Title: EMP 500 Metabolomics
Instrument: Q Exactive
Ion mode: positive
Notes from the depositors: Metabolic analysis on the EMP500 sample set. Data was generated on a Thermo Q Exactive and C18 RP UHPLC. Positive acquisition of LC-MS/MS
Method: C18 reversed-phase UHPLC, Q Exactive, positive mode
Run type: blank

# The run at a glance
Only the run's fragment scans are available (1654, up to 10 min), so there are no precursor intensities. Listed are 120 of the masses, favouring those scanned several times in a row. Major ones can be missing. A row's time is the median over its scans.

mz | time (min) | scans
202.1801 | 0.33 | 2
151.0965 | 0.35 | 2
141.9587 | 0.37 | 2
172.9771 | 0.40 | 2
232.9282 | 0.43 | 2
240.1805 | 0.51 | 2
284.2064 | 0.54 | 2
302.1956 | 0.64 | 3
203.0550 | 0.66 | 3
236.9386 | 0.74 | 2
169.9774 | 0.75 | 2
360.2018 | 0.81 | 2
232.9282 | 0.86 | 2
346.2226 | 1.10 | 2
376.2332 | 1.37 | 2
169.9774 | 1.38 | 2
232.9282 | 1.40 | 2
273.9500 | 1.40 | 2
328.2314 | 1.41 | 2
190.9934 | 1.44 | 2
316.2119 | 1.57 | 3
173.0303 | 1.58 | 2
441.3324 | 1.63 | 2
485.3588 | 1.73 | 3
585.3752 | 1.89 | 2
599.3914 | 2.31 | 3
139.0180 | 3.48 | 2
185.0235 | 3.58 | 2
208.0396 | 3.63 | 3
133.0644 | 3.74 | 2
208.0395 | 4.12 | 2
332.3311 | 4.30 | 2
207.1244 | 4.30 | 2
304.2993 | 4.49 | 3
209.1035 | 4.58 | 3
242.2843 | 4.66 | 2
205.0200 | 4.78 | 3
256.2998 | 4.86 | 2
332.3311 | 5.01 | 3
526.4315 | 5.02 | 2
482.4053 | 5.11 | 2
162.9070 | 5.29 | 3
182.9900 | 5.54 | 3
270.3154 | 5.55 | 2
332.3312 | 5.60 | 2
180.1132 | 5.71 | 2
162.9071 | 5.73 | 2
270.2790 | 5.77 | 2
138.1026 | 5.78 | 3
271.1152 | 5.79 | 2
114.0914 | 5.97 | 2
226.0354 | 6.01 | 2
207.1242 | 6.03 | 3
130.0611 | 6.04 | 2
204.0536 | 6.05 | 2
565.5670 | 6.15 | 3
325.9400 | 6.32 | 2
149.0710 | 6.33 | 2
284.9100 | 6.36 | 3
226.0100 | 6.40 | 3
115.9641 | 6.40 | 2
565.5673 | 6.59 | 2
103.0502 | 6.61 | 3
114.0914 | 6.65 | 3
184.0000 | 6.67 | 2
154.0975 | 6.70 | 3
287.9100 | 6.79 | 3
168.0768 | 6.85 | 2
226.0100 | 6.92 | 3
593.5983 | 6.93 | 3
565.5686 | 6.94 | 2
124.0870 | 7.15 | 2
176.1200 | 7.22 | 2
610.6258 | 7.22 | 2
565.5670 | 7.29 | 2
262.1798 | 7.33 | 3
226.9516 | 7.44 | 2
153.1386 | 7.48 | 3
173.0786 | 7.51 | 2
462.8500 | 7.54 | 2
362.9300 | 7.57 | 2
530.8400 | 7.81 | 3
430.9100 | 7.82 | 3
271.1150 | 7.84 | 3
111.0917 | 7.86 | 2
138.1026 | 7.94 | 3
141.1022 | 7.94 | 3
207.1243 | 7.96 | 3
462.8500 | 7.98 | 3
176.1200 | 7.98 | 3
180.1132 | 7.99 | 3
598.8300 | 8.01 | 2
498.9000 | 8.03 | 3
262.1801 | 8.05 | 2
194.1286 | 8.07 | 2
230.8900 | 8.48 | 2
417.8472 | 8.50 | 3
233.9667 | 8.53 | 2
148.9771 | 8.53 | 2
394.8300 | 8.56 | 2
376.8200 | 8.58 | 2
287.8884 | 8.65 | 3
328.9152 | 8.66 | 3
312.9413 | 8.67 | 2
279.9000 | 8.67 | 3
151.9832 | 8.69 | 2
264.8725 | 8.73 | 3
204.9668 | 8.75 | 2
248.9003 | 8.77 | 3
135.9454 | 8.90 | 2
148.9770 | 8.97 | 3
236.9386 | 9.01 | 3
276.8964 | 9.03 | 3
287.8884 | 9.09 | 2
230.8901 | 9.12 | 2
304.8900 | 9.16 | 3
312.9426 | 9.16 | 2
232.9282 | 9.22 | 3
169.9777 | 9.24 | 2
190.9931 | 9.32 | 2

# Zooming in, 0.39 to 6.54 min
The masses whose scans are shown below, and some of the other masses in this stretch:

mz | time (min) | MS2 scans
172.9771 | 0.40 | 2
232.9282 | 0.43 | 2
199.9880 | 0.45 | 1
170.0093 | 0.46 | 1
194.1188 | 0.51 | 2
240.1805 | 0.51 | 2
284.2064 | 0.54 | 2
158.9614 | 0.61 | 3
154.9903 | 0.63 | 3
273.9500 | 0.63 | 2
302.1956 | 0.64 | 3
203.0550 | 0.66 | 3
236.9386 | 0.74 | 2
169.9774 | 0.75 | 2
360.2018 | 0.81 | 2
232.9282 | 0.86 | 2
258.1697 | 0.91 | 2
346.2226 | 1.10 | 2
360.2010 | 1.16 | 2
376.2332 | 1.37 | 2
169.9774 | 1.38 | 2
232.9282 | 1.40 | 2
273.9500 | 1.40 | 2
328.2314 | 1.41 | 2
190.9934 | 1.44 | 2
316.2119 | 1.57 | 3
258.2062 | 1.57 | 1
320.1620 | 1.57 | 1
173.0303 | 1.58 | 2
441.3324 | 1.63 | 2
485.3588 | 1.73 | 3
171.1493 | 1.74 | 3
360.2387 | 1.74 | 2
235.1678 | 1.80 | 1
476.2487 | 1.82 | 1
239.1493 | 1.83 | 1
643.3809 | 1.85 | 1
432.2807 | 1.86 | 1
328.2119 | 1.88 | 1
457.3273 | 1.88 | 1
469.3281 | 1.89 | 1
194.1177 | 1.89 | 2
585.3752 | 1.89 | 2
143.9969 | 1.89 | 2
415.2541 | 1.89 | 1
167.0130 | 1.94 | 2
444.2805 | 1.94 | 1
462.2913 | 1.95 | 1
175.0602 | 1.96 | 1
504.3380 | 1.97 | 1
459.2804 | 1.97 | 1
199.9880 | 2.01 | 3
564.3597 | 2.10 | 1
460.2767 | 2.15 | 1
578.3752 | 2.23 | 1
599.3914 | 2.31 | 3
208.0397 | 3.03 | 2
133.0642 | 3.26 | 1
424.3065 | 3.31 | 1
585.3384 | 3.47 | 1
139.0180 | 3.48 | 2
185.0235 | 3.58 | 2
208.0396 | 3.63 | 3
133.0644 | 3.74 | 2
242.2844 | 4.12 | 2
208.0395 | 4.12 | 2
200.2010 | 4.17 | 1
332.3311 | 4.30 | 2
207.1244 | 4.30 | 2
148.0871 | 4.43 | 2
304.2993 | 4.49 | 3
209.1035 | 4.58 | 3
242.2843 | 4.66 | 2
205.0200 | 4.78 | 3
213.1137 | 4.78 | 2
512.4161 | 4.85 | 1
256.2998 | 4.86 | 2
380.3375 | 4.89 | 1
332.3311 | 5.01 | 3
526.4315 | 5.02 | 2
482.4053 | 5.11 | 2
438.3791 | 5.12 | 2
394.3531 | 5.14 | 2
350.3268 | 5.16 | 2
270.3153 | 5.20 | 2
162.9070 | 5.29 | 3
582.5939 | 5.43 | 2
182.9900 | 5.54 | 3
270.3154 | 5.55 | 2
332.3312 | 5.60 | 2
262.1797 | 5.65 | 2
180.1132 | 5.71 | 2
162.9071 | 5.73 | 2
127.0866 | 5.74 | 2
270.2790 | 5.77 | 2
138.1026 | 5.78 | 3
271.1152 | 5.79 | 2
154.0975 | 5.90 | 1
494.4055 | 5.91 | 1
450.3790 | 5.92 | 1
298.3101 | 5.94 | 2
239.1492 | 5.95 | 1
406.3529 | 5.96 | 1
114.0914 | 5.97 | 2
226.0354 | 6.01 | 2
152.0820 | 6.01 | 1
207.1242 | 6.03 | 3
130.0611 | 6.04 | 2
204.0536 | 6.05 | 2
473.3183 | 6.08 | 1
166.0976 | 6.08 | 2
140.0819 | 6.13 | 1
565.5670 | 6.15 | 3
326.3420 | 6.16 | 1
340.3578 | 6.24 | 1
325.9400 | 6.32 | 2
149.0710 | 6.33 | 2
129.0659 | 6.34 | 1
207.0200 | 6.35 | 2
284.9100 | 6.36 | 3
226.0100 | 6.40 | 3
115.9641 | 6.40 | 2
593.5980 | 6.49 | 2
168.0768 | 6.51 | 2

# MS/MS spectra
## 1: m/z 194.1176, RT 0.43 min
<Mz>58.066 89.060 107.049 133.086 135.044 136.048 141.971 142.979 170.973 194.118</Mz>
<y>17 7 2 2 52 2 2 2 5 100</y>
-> Likely formula C11H16NO2 ([M]+, ion C11H16NO2+).
Chance of each structure for C11H16NO2 [M]+:
0.57 (4-carboxyphenyl)methyl-trimethylazanium, C[N+](C)(C)Cc1ccc(C(=O)O)cc1
0.06 (3-carboxyphenyl)methyl-trimethylazanium, C[N+](C)(C)Cc1cccc(C(=O)O)c1
0.37 none of these
Fragment ions:
194.118 precursor
135.044 C8H7O2+ loss of C3H9N
107.049 C7H7O+ loss of C4H9NO
58.066 C3H8N+

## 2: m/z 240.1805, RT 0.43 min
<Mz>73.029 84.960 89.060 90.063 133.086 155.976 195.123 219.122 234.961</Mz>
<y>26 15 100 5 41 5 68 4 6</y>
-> [M+NH4]+ of C10H22O5; best candidate, uncertain: 3,6,9,12-Tetraoxatetradecan-1-ol, CCOCCOCCOCCOCCO.
Chance of each structure for C10H22O5 [M+NH4]+:
0.53 3,6,9,12-Tetraoxatetradecan-1-ol, CCOCCOCCOCCOCCO
0.47 none of these
Fragment ions:
195.123 C8H19O5+ loss of C2H7N
89.060 C4H9O2+
73.029 C3H5O2+

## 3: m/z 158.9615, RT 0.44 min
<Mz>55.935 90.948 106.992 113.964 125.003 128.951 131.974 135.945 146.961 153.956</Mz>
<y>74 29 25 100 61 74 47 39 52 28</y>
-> Reads as salt cluster ion.

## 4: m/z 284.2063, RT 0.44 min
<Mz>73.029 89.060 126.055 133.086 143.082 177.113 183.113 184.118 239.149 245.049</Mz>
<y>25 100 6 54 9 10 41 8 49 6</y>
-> Likely formula C12H26O6 ([M+NH4]+, ion C12H30NO6+). A better scan would help confirm this.
Chance of each structure for C12H26O6 [M+NH4]+:
0.44 3,6,9,12,15-Pentaoxaheptadecan-1-ol, CCOCCOCCOCCOCCOCCO
0.56 none of these
Fragment ions:
239.149 C10H23O6+ loss of C2H7N
133.086 C6H13O3+
89.060 C4H9O2+
73.029 C3H5O2+

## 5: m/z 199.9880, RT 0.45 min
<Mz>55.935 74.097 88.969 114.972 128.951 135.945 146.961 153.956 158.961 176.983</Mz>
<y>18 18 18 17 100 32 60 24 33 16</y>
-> Reads as inorganic or metal-containing ion.

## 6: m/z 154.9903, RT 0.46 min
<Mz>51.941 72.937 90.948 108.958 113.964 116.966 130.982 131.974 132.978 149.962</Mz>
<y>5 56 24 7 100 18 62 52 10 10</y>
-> Reads as inorganic or metal-containing ion.

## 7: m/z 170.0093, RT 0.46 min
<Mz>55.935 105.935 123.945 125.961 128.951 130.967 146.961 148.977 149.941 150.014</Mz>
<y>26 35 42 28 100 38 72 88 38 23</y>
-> Reads as inorganic or metal-containing ion.

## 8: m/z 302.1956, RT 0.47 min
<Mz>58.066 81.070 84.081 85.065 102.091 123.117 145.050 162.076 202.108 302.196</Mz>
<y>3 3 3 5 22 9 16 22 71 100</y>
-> Likely CC1(C)CC(O)CC(C)(C)N1CCOC(=O)CCC(=O)O (C15H27NO5, [M+H]+).
Chance of each structure for C15H27NO5 [M+H]+:
0.73 CC1(C)CC(O)CC(C)(C)N1CCOC(=O)CCC(=O)O
0.27 none of these
Fragment ions:
302.196 precursor
202.108 C9H16NO4+
162.076 C6H12NO4+
145.050 C6H9O4+ from *CCOC(=O)CCC(=O)O
123.117 C9H15+
102.091 C5H12NO+
85.065 C5H9O+
84.081 C5H10N+ tetrahydropyridinium (piperidine type)
81.070 C6H9+
58.066 C3H8N+

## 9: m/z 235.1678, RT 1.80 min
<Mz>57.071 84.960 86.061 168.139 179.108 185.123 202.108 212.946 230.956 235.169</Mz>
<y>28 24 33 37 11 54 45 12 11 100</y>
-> Low-mass fragments fit 57.071 C4H9+.

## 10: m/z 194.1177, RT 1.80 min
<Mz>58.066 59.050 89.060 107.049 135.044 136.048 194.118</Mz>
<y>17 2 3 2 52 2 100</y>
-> Likely formula C11H16NO2 ([M]+, ion C11H16NO2+).
Chance of each structure for C11H16NO2 [M]+:
0.57 (4-carboxyphenyl)methyl-trimethylazanium, C[N+](C)(C)Cc1ccc(C(=O)O)cc1
0.06 (3-carboxyphenyl)methyl-trimethylazanium, C[N+](C)(C)Cc1cccc(C(=O)O)c1
0.37 none of these
Fragment ions:
194.118 precursor
135.044 C8H7O2+ loss of C3H9N
59.050 C3H7O+
58.066 C3H8N+

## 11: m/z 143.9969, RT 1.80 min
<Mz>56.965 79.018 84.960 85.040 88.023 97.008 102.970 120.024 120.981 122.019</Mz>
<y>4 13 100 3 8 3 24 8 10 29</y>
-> Reads as inorganic or metal-containing ion. A better scan would help confirm this.

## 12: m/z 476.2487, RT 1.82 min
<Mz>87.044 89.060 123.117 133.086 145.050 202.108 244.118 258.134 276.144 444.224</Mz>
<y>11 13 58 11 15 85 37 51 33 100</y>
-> Best ion formula, uncertain: C22H38NO10+.
Fragment ions:
444.224 C21H34NO9+ loss of CH4O
276.144 C12H22NO6+
258.134 C12H20NO5+
244.118 C11H18NO5+
202.108 C9H16NO4+
145.050 C6H9O4+
133.086 C6H13O3+
123.117 C9H15+
89.060 C4H9O2+
87.044 C4H7O2+

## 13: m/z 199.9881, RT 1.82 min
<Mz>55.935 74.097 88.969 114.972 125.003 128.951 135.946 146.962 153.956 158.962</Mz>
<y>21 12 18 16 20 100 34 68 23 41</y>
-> Reads as inorganic or metal-containing ion.

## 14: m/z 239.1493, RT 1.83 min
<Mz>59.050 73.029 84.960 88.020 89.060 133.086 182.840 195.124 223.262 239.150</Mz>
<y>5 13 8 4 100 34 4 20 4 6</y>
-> Likely pentaethylene glycol, OCCOCCOCCOCCOCCO (C10H22O6, [M+H]+).
Chance of each structure for C10H22O6 [M+H]+:
0.86 pentaethylene glycol, OCCOCCOCCOCCOCCO
0.14 none of these
Fragment ions:
239.150 precursor
195.124 C8H19O5+ loss of C2H4O
133.086 C6H13O3+ from *CCOCCOCCO
89.060 C4H9O2+ from *CCOCCO
73.029 C3H5O2+
59.050 C3H7O+

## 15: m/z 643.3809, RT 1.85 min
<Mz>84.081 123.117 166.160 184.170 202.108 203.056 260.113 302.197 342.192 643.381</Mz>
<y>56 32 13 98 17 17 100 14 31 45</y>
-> Candidate ion formulas, none certain: C32H55N2O11+ 0.23. Low-mass fragments fit 166.160 C11H20N+, 123.117 C9H15+, 84.081 C5H10N+.

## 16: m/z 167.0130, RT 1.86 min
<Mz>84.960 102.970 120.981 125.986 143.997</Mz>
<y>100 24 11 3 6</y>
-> Reads as inorganic or metal-containing ion.

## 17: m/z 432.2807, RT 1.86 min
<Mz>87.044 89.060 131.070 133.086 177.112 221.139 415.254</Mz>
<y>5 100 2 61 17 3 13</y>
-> Likely Nonaethylene glycol, OCCOCCOCCOCCOCCOCCOCCOCCOCCO (C18H38O10, [M+NH4]+).
Chance of each structure for C18H38O10 [M+NH4]+:
0.88 Nonaethylene glycol, OCCOCCOCCOCCOCCOCCOCCOCCOCCO
0.12 none of these
Fragment ions:
415.254 C18H39O10+ loss of NH3
177.112 C8H17O4+ from *CCOCCOCCOCCO
133.086 C6H13O3+ from *CCOCCOCCO
89.060 C4H9O2+ from *CCOCCO
87.044 C4H7O2+

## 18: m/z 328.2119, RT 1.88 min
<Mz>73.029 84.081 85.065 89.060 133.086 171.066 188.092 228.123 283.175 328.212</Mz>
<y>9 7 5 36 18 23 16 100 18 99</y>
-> Best ion formula, uncertain: C17H30NO5+.
Fragment ions:
328.212 precursor
228.123 C11H18NO4+
188.092 C8H14NO4+
171.066 C8H11O4+
85.065 C5H9O+
84.081 C5H10N+
73.029 C3H5O2+

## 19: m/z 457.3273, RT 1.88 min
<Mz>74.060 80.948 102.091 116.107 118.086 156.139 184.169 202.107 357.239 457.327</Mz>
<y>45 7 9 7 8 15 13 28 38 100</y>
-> Best ion formula, uncertain: C24H45N2O6+.
Chance of each structure for C24H44N2O6 [M+H]+:
0.14 CC1(C)CC(O)CC(C)(C)N1OC(=O)CCCCC(=O)ON1C(C)(C)CC(O)CC1(C)C
0.08 CCC(CC(=O)OC1CC(C)(C)N(O)C(C)(C)C1)C(=O)OC1CC(C)(C)N(O)C(C)(C)C1
0.05 CC1(C)CC(OC(=O)CCCCC(=O)OC2CC(C)(C)N(O)C(C)(C)C2)CC(C)(C)N1O
0.05 CCON1C(C)(C)CC(OC(=O)CCC(=O)OC2CC(C)(C)N(O)C(C)(C)C2)CC1(C)C
0.68 none of these
Fragment ions:
457.327 precursor
357.239 C18H33N2O5+
202.107 C9H16NO4+
184.169 C11H22NO+
156.139 C9H18NO+
118.086 C5H12NO2+
116.107 C6H14NO+
102.091 C5H12NO+
74.060 C3H8NO+

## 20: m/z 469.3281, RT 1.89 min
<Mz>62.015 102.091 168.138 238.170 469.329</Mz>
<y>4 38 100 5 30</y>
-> Best ion formula, uncertain: C28H46NaO4+. Another ion of the same compound would help confirm this. Much of the strong signal is not assigned to this ion.

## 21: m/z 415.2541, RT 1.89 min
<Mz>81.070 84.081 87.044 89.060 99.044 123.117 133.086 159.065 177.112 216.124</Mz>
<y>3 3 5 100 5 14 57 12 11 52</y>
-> Appears at about the same time as scan 17, and together they fit one molecule, C18H38O10, as [M+NH4]+ there and [M+H]+ here. Likely Nonaethylene glycol, OCCOCCOCCOCCOCCOCCOCCOCCOCCO (C18H38O10, [M+H]+).
Chance of each structure for C18H38O10 [M+H]+:
0.86 Nonaethylene glycol, OCCOCCOCCOCCOCCOCCOCCOCCOCCO
0.14 none of these
Fragment ions:
177.112 C8H17O4+ from *CCOCCOCCOCCO
159.065 C7H11O4+
133.086 C6H13O3+ from *CCOCCOCCO
123.117 C9H15+
99.044 C5H7O2+
89.060 C4H9O2+ from *CCOCCO
87.044 C4H7O2+

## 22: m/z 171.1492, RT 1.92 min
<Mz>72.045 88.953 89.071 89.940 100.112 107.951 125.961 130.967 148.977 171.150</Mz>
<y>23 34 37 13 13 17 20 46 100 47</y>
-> Best ion formula, uncertain: C9H19N2O+. Much of the strong signal is not assigned to this ion.

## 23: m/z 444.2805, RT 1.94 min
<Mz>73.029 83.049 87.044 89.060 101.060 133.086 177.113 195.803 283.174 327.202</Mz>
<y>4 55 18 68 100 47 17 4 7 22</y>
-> Likely formula C19H38O10 ([M+NH4]+, ion C19H42NO10+).
Fragment ions:
327.202 C14H31O8+
177.113 C8H17O4+
133.086 C6H13O3+
101.060 C5H9O2+
89.060 C4H9O2+
87.044 C4H7O2+
83.049 C5H7O+

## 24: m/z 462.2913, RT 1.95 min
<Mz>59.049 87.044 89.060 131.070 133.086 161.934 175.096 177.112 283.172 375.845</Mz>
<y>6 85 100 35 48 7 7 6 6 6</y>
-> Tentatively OCCOCCOCCOCCOCCOCCOCCOCCOCCOCO or a related isomer (C19H40O11, [M+NH4]+).
Fragment ions:
177.112 C8H17O4+
175.096 C8H15O4+
133.086 C6H13O3+
131.070 C6H11O3+
89.060 C4H9O2+
87.044 C4H7O2+
59.049 C3H7O+

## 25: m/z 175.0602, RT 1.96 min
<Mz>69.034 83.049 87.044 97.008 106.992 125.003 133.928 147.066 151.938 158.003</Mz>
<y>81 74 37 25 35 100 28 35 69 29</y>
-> Composition C7H11O5+; not identified further.
Chance of each structure:
0.29 O=COC1COC2C(O)COC12 as [M+H]+
0.06 O=COC(CO)C1OCC(O)C1O as [M+H-H2O]+
0.03 [2-(3,4-dihydroxyoxolan-2-yl)-2-hydroxyethyl] formate, O=COCC(O)C1OCC(O)C1O as [M+H-H2O]+
0.62 none of these
Fragment ions:
147.066 C6H11O4+ loss of CO
87.044 C4H7O2+ loss of C3H4O3
83.049 C5H7O+ loss of C2H4O4
69.034 C4H5O+

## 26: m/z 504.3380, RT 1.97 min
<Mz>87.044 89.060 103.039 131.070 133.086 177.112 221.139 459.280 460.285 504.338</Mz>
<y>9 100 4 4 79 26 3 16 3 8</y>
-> [M+NH4]+ of C22H46O11; best candidate, uncertain: CCOCCOCCOCCOCCOCCOCCOCCOCCOCCOCCO.
Chance of each structure for C22H46O11 [M+NH4]+:
0.64 CCOCCOCCOCCOCCOCCOCCOCCOCCOCCOCCO
0.03 OCCOCCOCCOCCOCCCCOCCOCCOCCOCCOCCO
0.33 none of these
Fragment ions:
504.338 precursor
459.280 C20H43O11+ loss of C2H7N
177.112 C8H17O4+
133.086 C6H13O3+
131.070 C6H11O3+
103.039 C4H7O3+
89.060 C4H9O2+
87.044 C4H7O2+

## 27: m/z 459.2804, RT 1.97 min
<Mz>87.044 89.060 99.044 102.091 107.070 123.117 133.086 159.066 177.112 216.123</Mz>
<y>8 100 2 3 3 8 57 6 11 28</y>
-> [M+H]+ of C20H42O11; best candidate, uncertain: decaethylene glycol, OCCOCCOCCOCCOCCOCCOCCOCCOCCOCCO.
Chance of each structure for C20H42O11 [M+H]+:
0.64 decaethylene glycol, OCCOCCOCCOCCOCCOCCOCCOCCOCCOCCO
0.36 none of these
Fragment ions:
177.112 C8H17O4+
159.066 C7H11O4+
133.086 C6H13O3+
123.117 C9H15+
89.060 C4H9O2+
87.044 C4H7O2+

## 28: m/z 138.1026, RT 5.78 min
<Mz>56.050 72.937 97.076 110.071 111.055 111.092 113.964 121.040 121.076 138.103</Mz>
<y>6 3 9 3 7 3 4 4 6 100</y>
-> Composition C7H12N3+; not identified further.
Fragment ions:
138.103 precursor
121.076 C7H9N2+ loss of NH3
111.092 C6H11N2+ loss of HCN
110.071 C5H8N3+ loss of C2H4
97.076 C5H9N2+ loss of C2H3N
56.050 C3H6N+ loss of C4H6N2

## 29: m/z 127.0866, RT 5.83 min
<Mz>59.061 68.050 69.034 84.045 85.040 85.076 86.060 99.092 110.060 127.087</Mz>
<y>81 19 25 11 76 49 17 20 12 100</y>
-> Composition C6H11N2O+; not identified further.
Fragment ions:
127.087 precursor
110.060 C6H8NO+ loss of NH3
99.092 C5H11N2+ loss of CO
86.060 C4H8NO+ loss of C2H3N
85.076 C4H9N2+ loss of C2H2O
85.040 C3H5N2O+ loss of C3H6
84.045 C4H6NO+ loss of C2H5N
69.034 C4H5O+ loss of C2H6N2
68.050 C4H6N+ loss of C2H5NO
59.061 C2H7N2+ loss of C4H4O

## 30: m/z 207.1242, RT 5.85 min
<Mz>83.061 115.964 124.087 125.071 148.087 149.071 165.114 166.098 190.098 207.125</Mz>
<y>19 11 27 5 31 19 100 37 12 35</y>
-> Composition C10H15N4O+; not identified further.
Fragment ions:
207.125 precursor
190.098 C10H12N3O+ loss of NH3
166.098 C8H12N3O+ loss of C2H3N
165.114 C8H13N4+ loss of C2H2O
149.071 C8H9N2O+ loss of C2H6N2
148.087 C8H10N3+ loss of C2H5NO
125.071 C6H9N2O+ loss of C4H6N2
124.087 C6H10N3+ loss of C4H5NO
83.061 C4H7N2+

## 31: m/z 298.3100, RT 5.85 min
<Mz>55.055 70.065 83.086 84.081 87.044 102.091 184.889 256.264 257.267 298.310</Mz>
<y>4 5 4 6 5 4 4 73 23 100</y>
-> Likely formula C19H39NO ([M+H]+, ion C19H40NO+).
Fragment ions:
298.310 precursor
256.264 C16H34NO+ loss of C3H6
102.091 C5H12NO+
84.081 C5H10N+
83.086 C6H11+
70.065 C4H8N+
55.055 C4H7+

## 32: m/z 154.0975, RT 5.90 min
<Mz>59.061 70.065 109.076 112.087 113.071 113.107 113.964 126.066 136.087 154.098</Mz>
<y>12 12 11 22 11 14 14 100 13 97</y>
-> Likely formula C7H11N3O ([M+H]+, ion C7H12N3O+).
Chance of each structure for C7H11N3O [M+H]+:
0.23 N-Acetylhistamine, CC(=O)NCCc1c[nH]cn1
0.77 none of these
Fragment ions:
154.098 precursor
136.087 C7H10N3+ loss of H2O
126.066 C5H8N3O+ loss of C2H4
113.071 C5H9N2O+ loss of C2H3N
112.087 C5H10N3+ loss of C2H2O
109.076 C6H9N2+ loss of CH3NO
70.065 C4H8N+ loss of C3H4N2O
59.061 C2H7N2+ loss of C5H5NO

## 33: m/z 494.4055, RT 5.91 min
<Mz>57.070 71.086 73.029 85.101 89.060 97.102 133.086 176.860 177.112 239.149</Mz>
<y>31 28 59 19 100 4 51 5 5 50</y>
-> Likely formula C26H52O7 ([M+NH4]+, ion C26H56NO7+).
Chance of each structure for C26H52O7 [M+NH4]+:
0.09 CCCCCCCCCCCCCCCOCCOCCOCCOCCOCCOC=O (in silico)
0.05 CCCCCCCCCCCCCCCC(=O)OCCOCCOCCOCCOCCO
0.86 none of these
Fragment ions:
239.149 C10H23O6+
97.102 C7H13+
85.101 C6H13+
73.029 C3H5O2+
71.086 C5H11+
57.070 C4H9+

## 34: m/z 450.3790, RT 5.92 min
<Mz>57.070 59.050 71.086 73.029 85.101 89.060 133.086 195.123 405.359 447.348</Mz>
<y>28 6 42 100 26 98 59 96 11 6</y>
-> Likely formula C24H48O6 ([M+NH4]+, ion C24H52NO6+). Likely class: Carboxylic acids and derivatives.
Chance of each structure for C24H48O6 [M+NH4]+:
0.20 CCCCCCCCCCCCCCCOCCOCCOCCOCCOC=O (in silico)
0.80 none of these
Fragment ions:
405.359 C23H49O5+ loss of CH3NO
195.123 C8H19O5+
85.101 C6H13+
73.029 C3H5O2+
71.086 C5H11+
59.050 C3H7O+
57.070 C4H9+

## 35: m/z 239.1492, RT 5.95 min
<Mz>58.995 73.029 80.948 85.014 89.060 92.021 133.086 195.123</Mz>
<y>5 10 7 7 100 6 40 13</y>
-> pentaethylene glycol, OCCOCCOCCOCCOCCO; C10H22O6, [M+H]+. No standard was run.
Chance of each structure for C10H22O6 [M+H]+:
0.90 pentaethylene glycol, OCCOCCOCCOCCOCCO
0.10 none of these
Fragment ions:
195.123 C8H19O5+ loss of C2H4O
133.086 C6H13O3+ from *CCOCCOCCO
89.060 C4H9O2+ from *CCOCCO
73.029 C3H5O2+

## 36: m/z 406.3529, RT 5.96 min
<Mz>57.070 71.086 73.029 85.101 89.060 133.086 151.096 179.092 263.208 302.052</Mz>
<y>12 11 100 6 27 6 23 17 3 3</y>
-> Composition C22H48NO5+; not identified further.
Fragment ions:
179.092 C7H15O5+
151.096 C6H15O4+
85.101 C6H13+
73.029 C3H5O2+
71.086 C5H11+
57.070 C4H9+

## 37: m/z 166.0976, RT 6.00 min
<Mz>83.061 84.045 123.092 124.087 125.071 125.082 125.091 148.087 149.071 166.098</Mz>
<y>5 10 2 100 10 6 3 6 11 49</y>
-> Composition C8H12N3O+; not identified further.
Fragment ions:
166.098 precursor
149.071 C8H9N2O+ loss of NH3
148.087 C8H10N3+ loss of H2O
125.071 C6H9N2O+ loss of C2H3N
124.087 C6H10N3+ loss of C2H2O
84.045 C4H6NO+ loss of C4H6N2
83.061 C4H7N2+ loss of C4H5NO

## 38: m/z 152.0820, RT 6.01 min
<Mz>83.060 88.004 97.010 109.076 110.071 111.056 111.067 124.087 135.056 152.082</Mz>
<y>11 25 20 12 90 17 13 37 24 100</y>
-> Composition C7H10N3O+; not identified further.
Fragment ions:
152.082 precursor
135.056 C7H7N2O+ loss of NH3
124.087 C6H10N3+ loss of CO
111.056 C5H7N2O+ loss of C2H3N
110.071 C5H8N3+ loss of C2H2O
109.076 C6H9N2+ loss of HNCO
83.060 C4H7N2+ loss of C3H3NO

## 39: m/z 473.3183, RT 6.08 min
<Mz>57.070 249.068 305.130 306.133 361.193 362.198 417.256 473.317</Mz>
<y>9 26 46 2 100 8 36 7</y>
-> Likely formula C29H45O3P ([M+H]+, ion C29H46O3P+).
Chance of each structure for C29H45O3P [M+H]+:
0.25 CC(C)(C)c1ccc(OP(C)(=O)Oc2ccc(C(C)(C)C)cc2C(C)(C)C)c(C(C)(C)C)c1
0.14 bis(2,4-ditert-butylphenyl) methyl phosphite, COP(Oc1ccc(C(C)(C)C)cc1C(C)(C)C)Oc1ccc(C(C)(C)C)cc1C(C)(C)C
0.11 Cc1cc(C(C)(C)C)c(OP(O)Oc2ccc(C(C)(C)C)cc2C(C)(C)C)c(C(C)(C)C)c1
0.50 none of these
Fragment ions:
473.317 precursor
417.256 C25H38O3P+ loss of C4H8
361.193 C21H30O3P+
305.130 C17H22O3P+
249.068 C13H14O3P+
57.070 C4H9+

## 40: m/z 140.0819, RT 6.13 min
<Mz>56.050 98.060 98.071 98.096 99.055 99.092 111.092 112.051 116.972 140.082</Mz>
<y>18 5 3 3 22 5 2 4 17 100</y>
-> Composition C6H10N3O+; not identified further.
Fragment ions:
140.082 precursor
112.051 C4H6N3O+ loss of C2H4
99.055 C4H7N2O+ loss of C2H3N
98.071 C4H8N3+ loss of C2H2O
98.060 C5H8NO+ loss of CH2N2
56.050 C3H6N+ loss of C3H4N2O

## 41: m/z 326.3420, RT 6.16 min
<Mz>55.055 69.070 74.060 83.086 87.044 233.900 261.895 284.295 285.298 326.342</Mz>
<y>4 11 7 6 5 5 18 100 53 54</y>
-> Composition C21H44NO+; not identified further.
Fragment ions:
326.342 precursor
284.295 C18H38NO+ loss of C3H6
83.086 C6H11+
74.060 C3H8NO+
69.070 C5H9+
55.055 C4H7+

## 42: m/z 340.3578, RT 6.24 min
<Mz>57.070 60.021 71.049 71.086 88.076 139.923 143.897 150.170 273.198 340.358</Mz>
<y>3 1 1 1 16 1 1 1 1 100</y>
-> Likely formula C22H45NO ([M+H]+, ion C22H46NO+).
Chance of each structure for C22H45NO [M+H]+:
0.47 N-octadecylbutanamide, CCCCCCCCCCCCCCCCCCNC(=O)CCC
0.04 2-methyl-N-octadecylpropanamide, CCCCCCCCCCCCCCCCCCNC(=O)C(C)C
0.49 none of these
Fragment ions:
340.358 precursor
88.076 C4H10NO+
71.086 C5H11+
71.049 C4H7O+
57.070 C4H9+

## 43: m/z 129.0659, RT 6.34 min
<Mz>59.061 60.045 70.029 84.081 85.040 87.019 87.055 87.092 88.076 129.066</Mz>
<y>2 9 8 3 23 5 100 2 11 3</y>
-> Composition C5H9N2O2+; not identified further.
Fragment ions:
129.066 precursor
87.055 C3H7N2O+ loss of C2H2O
87.019 C2H3N2O2+ loss of C3H6
85.040 C3H5N2O+ loss of C2H4O
70.029 C3H4NO+ loss of C2H5NO
60.045 C2H6NO+ loss of C3H3NO

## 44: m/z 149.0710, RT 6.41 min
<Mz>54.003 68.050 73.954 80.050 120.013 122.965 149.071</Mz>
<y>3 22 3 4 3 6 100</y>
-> Composition C8H9N2O+; not identified further.
Fragment ions:
149.071 precursor
80.050 C5H6N+ loss of C3H3NO
68.050 C4H6N+ loss of C4H3NO

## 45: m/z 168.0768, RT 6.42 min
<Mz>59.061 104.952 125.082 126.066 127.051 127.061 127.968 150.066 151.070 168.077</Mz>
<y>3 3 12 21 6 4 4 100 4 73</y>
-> Likely formula C7H9N3O2 ([M+H]+, ion C7H10N3O2+).
Chance of each structure for C7H9N3O2 [M+H]+:
0.06 N-(6-methoxypyrimidin-4-yl)acetamide, COc1cc(NC(C)=O)ncn1
0.04 CC(=O)c1c(N)nc(C)[nH]c1=O (in silico)
0.03 N-(2-methyl-6-oxo-1H-pyrimidin-4-yl)acetamide, CC(=O)Nc1cc(=O)[nH]c(C)n1 (in silico)
0.87 none of these
Fragment ions:
168.077 precursor
150.066 C7H8N3O+ loss of H2O
127.051 C5H7N2O2+ loss of C2H3N
126.066 C5H8N3O+ loss of C2H2O

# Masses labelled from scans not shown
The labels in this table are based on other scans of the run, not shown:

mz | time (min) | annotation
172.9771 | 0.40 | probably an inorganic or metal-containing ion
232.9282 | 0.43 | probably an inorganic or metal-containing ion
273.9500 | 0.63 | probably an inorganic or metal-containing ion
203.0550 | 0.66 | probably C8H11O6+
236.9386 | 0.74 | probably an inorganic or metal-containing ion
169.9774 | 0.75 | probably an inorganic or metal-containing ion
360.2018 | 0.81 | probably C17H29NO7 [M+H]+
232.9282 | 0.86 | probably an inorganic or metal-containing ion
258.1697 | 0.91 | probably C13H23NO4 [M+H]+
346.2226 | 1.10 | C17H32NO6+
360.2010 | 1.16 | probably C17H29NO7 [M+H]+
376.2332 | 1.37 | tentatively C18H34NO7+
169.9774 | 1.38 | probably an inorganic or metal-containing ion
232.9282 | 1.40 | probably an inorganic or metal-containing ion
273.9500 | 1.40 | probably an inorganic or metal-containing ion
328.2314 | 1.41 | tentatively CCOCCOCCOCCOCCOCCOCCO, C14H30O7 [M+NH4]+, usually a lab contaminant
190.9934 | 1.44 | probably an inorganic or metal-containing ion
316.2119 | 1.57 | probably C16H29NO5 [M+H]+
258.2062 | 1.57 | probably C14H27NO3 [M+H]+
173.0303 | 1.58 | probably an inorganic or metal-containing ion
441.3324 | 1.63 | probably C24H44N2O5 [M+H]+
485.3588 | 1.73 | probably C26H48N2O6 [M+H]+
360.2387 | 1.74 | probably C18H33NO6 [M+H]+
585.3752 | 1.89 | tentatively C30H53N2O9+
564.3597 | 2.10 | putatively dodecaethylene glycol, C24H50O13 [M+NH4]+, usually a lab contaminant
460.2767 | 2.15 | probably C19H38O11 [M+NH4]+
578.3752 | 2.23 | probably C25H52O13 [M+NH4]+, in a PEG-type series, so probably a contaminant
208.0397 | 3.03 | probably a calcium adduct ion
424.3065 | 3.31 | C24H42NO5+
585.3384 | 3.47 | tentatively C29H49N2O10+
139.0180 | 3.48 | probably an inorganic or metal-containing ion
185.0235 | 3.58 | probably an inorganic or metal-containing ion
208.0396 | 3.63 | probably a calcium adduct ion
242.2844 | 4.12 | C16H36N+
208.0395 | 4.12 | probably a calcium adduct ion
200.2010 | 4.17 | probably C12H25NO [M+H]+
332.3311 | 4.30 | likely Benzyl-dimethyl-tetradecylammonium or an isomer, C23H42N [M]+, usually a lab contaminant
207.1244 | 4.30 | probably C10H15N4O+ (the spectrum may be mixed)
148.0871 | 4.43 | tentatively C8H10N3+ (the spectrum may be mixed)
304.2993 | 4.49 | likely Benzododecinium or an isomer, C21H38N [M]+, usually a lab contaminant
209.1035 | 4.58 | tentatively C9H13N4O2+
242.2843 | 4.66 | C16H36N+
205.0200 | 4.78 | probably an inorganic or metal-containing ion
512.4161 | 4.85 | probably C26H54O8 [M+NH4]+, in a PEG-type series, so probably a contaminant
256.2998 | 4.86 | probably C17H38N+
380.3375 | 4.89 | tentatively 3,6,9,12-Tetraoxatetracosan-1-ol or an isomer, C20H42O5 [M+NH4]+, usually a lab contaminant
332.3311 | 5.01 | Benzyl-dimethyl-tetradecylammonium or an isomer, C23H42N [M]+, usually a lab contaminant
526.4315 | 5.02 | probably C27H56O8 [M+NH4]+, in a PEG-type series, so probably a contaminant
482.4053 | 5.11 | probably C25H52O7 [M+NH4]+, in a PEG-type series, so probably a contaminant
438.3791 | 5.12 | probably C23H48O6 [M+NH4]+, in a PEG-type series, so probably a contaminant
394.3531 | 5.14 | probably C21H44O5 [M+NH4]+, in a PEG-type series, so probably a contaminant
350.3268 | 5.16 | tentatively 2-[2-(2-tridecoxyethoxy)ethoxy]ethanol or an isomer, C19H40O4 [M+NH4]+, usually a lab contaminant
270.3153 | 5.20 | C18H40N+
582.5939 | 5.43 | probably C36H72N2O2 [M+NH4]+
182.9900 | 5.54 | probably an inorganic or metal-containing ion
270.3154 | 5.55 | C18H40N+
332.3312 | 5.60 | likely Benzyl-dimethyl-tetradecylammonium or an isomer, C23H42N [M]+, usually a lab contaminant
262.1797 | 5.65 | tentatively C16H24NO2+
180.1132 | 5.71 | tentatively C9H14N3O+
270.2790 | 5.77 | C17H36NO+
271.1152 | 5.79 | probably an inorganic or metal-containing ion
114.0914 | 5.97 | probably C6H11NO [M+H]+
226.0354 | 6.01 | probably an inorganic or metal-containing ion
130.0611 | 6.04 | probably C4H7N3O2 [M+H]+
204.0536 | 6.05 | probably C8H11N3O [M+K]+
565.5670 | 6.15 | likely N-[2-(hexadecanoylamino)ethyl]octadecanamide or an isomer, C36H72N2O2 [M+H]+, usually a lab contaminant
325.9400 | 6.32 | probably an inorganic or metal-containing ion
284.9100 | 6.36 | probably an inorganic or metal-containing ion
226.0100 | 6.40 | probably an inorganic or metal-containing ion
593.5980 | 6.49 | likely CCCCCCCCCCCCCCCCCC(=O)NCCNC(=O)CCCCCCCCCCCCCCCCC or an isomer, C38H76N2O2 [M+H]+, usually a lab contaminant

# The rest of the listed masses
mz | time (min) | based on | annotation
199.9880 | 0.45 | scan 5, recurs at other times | probably an inorganic or metal-containing ion (perhaps background, or a peak's tail)
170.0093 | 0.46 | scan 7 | probably an inorganic or metal-containing ion
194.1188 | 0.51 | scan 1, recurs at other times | probably C11H16NO2 [M]+ (perhaps background, or a peak's tail)
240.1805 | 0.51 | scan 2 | tentatively 3,6,9,12-Tetraoxatetradecan-1-ol, C10H22O5 [M+NH4]+, usually a lab contaminant
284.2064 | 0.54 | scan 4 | probably C12H26O6 [M+NH4]+
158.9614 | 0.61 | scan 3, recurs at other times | probably a salt cluster ion (perhaps background, or a peak's tail)
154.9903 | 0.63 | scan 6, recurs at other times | probably an inorganic or metal-containing ion (perhaps background, or a peak's tail)
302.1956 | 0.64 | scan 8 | likely CC1(C)CC(O)CC(C)(C)N1CCOC(=O)CCC(=O)O, C15H27NO5 [M+H]+, usually a lab contaminant
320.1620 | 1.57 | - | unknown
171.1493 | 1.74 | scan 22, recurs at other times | tentatively C9H19N2O+ (the spectrum may be mixed) (perhaps background, or a peak's tail)
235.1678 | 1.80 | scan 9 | unknown
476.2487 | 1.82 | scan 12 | tentatively C22H38NO10+
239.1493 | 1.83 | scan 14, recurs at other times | likely pentaethylene glycol, C10H22O6 [M+H]+, usually a lab contaminant (perhaps background, or a peak's tail)
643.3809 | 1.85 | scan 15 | unknown
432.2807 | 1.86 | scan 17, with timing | probably [M+NH4]+ of the molecule that gives 415.2541 (likely Nonaethylene glycol), usually a lab contaminant
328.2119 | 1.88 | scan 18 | tentatively C17H30NO5+
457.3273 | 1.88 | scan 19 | tentatively C24H45N2O6+
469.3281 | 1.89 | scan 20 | tentatively C28H46NaO4+ (the spectrum may be mixed)
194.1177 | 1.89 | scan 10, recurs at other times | probably C11H16NO2 [M]+ (perhaps background, or a peak's tail)
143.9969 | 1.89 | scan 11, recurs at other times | probably an inorganic or metal-containing ion (perhaps background, or a peak's tail)
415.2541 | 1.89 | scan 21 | likely Nonaethylene glycol, C18H38O10 [M+H]+, usually a lab contaminant
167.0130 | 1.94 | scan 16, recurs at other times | probably an inorganic or metal-containing ion (perhaps background, or a peak's tail)
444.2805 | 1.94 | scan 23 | probably C19H38O10 [M+NH4]+
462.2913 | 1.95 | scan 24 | tentatively OCCOCCOCCOCCOCCOCCOCCOCCOCCOCO or an isomer, C19H40O11 [M+NH4]+, usually a lab contaminant
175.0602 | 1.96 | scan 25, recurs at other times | C7H11O5+ (perhaps background, or a peak's tail)
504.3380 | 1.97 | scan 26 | tentatively CCOCCOCCOCCOCCOCCOCCOCCOCCOCCOCCO, C22H46O11 [M+NH4]+, usually a lab contaminant
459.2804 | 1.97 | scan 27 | tentatively decaethylene glycol, C20H42O11 [M+H]+, usually a lab contaminant
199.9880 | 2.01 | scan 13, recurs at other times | probably an inorganic or metal-containing ion (perhaps background, or a peak's tail)
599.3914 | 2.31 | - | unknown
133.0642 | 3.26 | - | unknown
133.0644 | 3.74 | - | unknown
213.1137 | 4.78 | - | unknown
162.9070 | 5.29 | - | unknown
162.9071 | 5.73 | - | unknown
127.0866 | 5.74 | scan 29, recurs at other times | C6H11N2O+ (perhaps background, or a peak's tail)
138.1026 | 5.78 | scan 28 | C7H12N3+
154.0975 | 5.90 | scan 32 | probably C7H11N3O [M+H]+
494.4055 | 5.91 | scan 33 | probably C26H52O7 [M+NH4]+
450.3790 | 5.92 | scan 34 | probably C24H48O6 [M+NH4]+
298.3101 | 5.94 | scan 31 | probably C19H39NO [M+H]+
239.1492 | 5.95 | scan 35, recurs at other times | pentaethylene glycol, C10H22O6 [M+H]+, usually a lab contaminant (perhaps background, or a peak's tail)
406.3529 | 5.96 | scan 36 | C22H48NO5+
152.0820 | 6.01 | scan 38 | C7H10N3O+
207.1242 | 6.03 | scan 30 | C10H15N4O+
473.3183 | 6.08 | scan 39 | probably C29H45O3P [M+H]+
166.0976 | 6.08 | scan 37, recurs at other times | C8H12N3O+ (perhaps background, or a peak's tail)
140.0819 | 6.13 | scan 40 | C6H10N3O+
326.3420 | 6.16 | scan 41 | C21H44NO+
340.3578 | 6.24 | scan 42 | probably C22H45NO [M+H]+
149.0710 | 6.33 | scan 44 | C8H9N2O+
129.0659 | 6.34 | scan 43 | C5H9N2O2+
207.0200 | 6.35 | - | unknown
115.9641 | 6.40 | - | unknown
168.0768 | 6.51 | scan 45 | probably C7H9N3O2 [M+H]+

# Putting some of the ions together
- At 1.89 min, 2 masses probably come from one molecule, likely Nonaethylene glycol (C18H38O10), usually a lab contaminant: 415.2541 [M+H]+ and 432.2807 [M+NH4]+.